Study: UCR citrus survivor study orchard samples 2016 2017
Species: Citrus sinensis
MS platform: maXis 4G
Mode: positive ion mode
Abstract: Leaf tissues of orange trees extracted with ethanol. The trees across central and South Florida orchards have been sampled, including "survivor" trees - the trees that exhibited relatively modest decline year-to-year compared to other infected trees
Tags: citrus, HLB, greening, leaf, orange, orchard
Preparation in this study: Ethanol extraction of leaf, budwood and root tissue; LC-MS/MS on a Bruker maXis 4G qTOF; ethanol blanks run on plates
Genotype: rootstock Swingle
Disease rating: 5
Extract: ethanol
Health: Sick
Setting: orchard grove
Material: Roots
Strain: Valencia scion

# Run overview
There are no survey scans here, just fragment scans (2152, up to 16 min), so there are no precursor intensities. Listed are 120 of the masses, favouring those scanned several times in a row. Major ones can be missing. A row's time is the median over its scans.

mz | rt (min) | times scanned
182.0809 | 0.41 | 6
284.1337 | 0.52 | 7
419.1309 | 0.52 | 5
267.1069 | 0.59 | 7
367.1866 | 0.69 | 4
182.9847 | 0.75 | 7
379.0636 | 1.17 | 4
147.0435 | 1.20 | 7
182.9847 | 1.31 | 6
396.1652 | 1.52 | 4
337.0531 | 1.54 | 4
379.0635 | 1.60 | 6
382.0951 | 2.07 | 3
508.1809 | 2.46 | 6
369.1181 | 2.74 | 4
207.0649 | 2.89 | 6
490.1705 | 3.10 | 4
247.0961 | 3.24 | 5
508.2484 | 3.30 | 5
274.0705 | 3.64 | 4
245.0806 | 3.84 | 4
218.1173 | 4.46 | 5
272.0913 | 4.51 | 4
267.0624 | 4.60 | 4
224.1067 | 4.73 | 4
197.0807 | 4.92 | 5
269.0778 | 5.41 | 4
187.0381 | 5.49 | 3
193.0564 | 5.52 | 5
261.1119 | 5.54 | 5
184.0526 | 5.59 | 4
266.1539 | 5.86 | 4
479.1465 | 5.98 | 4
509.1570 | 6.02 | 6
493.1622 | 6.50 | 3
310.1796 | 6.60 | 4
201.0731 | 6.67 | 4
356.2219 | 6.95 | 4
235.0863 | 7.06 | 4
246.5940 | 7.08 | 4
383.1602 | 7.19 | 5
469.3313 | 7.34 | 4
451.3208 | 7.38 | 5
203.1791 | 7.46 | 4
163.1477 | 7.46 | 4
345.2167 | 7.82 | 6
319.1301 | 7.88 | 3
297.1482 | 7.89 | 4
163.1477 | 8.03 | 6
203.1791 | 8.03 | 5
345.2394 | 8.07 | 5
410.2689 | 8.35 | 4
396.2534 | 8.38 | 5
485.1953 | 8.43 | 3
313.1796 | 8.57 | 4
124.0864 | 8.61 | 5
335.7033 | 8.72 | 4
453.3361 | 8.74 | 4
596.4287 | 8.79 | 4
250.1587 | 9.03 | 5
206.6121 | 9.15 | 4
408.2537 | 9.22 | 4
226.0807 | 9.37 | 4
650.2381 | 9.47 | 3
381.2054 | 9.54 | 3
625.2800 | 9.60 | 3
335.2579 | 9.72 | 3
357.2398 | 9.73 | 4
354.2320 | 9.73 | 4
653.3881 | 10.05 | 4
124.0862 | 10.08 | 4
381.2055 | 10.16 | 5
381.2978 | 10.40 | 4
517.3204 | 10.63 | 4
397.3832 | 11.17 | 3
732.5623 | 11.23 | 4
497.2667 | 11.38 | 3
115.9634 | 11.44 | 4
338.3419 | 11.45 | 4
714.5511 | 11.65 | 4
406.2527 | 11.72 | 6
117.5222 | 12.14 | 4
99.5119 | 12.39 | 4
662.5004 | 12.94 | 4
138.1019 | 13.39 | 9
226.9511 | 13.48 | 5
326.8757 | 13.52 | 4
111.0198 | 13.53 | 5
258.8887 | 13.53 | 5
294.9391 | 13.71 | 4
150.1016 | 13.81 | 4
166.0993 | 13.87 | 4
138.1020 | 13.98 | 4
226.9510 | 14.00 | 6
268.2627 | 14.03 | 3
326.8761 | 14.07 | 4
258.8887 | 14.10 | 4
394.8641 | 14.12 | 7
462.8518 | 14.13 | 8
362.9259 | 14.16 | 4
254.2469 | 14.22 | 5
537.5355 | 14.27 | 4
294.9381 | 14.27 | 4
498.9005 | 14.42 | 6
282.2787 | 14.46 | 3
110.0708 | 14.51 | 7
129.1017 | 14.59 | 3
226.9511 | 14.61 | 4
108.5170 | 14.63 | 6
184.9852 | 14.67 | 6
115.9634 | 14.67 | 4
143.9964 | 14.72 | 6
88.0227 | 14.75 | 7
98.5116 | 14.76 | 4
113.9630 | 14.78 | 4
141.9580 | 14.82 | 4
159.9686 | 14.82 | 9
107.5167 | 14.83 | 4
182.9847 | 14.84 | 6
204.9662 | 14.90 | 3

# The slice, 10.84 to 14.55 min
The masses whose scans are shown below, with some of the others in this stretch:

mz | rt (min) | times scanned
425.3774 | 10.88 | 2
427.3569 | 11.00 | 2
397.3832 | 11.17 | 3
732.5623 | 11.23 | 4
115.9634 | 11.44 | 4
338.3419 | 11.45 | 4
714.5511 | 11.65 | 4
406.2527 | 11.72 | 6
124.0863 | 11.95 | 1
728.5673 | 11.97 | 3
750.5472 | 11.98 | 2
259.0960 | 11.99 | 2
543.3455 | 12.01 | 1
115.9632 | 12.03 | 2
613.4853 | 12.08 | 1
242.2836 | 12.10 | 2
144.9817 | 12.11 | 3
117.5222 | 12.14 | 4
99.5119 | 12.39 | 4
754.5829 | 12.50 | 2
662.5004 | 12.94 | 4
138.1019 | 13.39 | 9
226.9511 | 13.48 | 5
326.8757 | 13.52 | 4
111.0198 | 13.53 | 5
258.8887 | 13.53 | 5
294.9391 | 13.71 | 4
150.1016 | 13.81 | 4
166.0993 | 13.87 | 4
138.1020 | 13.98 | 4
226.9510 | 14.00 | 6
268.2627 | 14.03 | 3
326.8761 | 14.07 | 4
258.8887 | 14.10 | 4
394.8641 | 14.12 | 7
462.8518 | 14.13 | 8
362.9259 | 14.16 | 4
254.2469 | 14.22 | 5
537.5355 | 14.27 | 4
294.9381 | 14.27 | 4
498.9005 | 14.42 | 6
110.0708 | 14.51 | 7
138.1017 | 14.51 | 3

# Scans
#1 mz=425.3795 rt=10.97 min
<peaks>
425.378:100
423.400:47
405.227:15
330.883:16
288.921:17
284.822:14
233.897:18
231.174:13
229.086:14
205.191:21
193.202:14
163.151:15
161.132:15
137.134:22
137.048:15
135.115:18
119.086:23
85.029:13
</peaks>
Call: The ion is C30H49O+. This scan alone may not settle the call. Some main peaks are unassigned, so the spectrum may be mixed.

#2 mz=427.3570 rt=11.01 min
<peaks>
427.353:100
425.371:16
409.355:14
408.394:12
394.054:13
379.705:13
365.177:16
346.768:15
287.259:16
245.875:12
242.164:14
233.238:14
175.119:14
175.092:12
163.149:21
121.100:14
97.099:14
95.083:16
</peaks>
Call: Best ion formula, uncertain: C29H47O2+. This scan alone may not settle the call. Some main peaks are unassigned, so the spectrum may be mixed.

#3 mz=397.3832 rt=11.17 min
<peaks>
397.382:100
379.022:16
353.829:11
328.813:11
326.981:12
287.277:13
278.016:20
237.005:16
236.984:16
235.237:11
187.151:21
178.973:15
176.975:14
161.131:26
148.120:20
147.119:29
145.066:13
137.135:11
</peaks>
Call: Best ion formula, uncertain: C29H49+. This scan alone may not settle the call. Some main peaks are unassigned, so the spectrum may be mixed.

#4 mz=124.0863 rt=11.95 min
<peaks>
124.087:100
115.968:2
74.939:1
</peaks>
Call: The ion is C6H10N3+. This scan alone may not settle the call.

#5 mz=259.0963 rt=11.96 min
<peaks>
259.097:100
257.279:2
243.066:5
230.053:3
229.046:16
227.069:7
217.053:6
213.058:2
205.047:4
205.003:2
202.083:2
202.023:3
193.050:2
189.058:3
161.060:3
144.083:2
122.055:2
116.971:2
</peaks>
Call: The ion is C15H15O4+.

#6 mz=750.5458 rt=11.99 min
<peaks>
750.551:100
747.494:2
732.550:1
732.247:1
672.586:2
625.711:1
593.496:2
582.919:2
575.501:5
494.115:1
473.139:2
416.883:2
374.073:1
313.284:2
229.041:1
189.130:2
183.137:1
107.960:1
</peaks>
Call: The ion is C41H77NNaO9+. Another ion of the same compound would help confirm this.

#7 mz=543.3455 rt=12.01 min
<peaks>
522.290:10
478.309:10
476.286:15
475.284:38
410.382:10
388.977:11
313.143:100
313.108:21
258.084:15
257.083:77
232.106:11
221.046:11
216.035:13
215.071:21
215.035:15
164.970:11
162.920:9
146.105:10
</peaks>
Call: Neutral losses: C5H8 to 475.284. Candidate ion formulas, none certain: C28H51N2O6S+, score 0.20. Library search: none.

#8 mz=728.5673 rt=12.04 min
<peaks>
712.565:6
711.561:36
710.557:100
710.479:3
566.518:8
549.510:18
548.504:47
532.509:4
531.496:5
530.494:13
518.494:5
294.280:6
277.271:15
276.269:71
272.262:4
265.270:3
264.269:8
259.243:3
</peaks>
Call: Lipid HexCer 35:2;O3 (C41H77NO9, [M+H]+); chains and positions are not fixed.
Fragment ions:
- 264.269: C18H34N+
- 276.269: C19H34N+
- 294.280: C19H36NO+
- 518.494: C34H64NO2+
- 530.494: C35H64NO2+
- 532.509: C35H66NO2+
- 548.504: C35H66NO3+
- 566.518: C35H68NO4+
- 710.557: C41H76NO8+

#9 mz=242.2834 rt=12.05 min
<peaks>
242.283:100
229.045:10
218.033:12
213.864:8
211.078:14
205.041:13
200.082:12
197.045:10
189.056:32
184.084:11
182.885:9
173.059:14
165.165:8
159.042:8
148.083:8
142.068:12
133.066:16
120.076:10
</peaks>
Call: Best ion formula, uncertain: C16H36N+. This scan alone may not settle the call. Some main peaks are unassigned, so the spectrum may be mixed.

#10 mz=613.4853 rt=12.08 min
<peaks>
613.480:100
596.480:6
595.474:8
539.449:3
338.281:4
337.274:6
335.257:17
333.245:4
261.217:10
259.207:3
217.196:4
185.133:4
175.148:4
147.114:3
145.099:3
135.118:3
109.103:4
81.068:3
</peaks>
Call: Best ion formula, uncertain: C39H65O5+.
Fragment ions:
- 175.148: C13H19+
- 185.133: C14H17+
- 217.196: C16H25+
- 335.257: C21H35O3+
- 337.274: C21H37O3+
- 539.449: C36H59O3+
- 595.474: C39H63O4+
- 613.480: C39H65O5+ precursor

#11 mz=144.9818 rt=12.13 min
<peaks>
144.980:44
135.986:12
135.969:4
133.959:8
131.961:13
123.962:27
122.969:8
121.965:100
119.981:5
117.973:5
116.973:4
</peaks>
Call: Likely inorganic or metal-containing ion.

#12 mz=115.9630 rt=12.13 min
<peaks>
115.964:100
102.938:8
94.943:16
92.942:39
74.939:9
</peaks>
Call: Likely inorganic or metal-containing ion. This scan alone may not settle the call.

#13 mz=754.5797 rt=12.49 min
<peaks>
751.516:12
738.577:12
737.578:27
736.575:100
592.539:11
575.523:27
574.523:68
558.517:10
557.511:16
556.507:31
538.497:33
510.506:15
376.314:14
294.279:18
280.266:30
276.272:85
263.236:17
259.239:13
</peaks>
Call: Lipid HexCer 37:3;O3 (C43H79NO9, [M+H]+); chains and positions are not fixed.
Fragment ions:
- 263.236: C18H31O+
- 294.279: C19H36NO+
- 510.506: C36H64N+
- 556.507: C37H66NO2+
- 575.523: C34H71O6+
- 592.539: C41H70NO+
- 736.575: C43H78NO8+

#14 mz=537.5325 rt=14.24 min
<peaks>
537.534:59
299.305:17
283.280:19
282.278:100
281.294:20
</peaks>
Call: [M+H]+ of C34H68N2O2; a weak lead is N-[2-(hexadecanoylamino)ethyl]hexadecanamide, CCCCCCCCCCCCCCCC(=O)NCCNC(=O)CCCCCCCCCCCCCCC or something close to it. Class: Fatty Acyls.
Fragment ions:
- 281.294: C18H37N2+
- 282.278: C18H36NO+
- 299.305: C18H39N2O+
- 537.534: C34H69N2O2+ precursor

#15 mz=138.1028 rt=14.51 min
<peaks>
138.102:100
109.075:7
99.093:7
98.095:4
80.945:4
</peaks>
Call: C7H12N3+; most likely C7H11N3 as [M+H]+. No structure assigned.
Ranked candidates for C7H11N3 [M+H]+:
- 3-methyl-4,5,6,7-tetrahydropyrazolo[1,5-c]pyrimidine, Cc1cnn2c1CCNC2 13%
- 1-methyl-4,5,6,7-tetrahydropyrazolo[5,4-c]pyridine, Cn1ncc2c1CNCC2 4%
- 7-methyl-4,5,6,7-tetrahydro-3H-imidazo[4,5-c]pyridine, CC1CNCc2[nH]cnc21 3%
- something else 80%
Fragment ions:
- 98.095: C6H12N+
- 99.093: C5H11N2+
- 109.075: C6H9N2+
- 138.102: C7H12N3+ precursor

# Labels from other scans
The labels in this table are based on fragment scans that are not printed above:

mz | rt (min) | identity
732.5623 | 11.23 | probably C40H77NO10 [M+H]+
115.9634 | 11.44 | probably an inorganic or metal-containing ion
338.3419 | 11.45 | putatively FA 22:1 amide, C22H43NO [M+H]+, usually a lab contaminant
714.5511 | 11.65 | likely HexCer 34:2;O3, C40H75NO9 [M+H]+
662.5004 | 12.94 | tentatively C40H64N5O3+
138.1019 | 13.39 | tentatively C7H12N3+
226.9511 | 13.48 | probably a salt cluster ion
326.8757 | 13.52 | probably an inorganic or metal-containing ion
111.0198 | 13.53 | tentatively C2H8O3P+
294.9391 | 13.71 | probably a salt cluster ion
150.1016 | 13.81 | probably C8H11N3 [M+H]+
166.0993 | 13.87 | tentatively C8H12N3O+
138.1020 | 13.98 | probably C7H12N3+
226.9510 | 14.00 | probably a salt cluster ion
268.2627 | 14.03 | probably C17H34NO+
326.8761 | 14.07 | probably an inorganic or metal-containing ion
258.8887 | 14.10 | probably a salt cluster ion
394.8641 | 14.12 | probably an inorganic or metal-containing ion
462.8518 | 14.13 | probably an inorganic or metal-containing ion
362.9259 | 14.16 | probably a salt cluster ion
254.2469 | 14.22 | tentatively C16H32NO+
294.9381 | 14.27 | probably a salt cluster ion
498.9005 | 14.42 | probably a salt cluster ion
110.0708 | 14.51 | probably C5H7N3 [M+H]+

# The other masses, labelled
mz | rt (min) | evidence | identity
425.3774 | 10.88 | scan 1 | probably C30H49O+ (the spectrum may be mixed)
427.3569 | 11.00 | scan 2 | tentatively C29H47O2+ (the spectrum may be mixed)
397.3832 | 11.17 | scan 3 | tentatively C29H49+ (the spectrum may be mixed)
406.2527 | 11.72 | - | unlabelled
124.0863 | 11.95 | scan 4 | probably C6H10N3+
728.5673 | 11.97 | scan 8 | HexCer 35:2;O3, C41H77NO9 [M+H]+
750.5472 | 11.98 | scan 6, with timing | probably [M+Na]+ of the molecule that gives 728.5673 (HexCer 35:2;O3)
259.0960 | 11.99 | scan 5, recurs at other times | probably C15H15O4+ (perhaps background, or a peak's tail)
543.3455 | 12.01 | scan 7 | unlabelled
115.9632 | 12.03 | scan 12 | probably an inorganic or metal-containing ion
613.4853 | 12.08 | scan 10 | tentatively C39H65O5+
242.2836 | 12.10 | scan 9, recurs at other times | tentatively C16H36N+ (the spectrum may be mixed) (perhaps background, or a peak's tail)
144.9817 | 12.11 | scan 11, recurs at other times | probably an inorganic or metal-containing ion (perhaps background, or a peak's tail)
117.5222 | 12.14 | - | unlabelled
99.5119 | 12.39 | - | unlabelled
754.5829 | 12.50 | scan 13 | HexCer 37:3;O3, C43H79NO9 [M+H]+
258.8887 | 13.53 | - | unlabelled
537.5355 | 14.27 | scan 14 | tentatively N-[2-(hexadecanoylamino)ethyl]hexadecanamide or an isomer, C34H68N2O2 [M+H]+, usually a lab contaminant
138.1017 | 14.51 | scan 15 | probably C7H11N3 [M+H]+

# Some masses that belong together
- At 11.97 min, 2 masses probably come from one molecule, HexCer 35:2;O3 (C41H77NO9): 728.5673 [M+H]+ and 750.5472 [M+Na]+.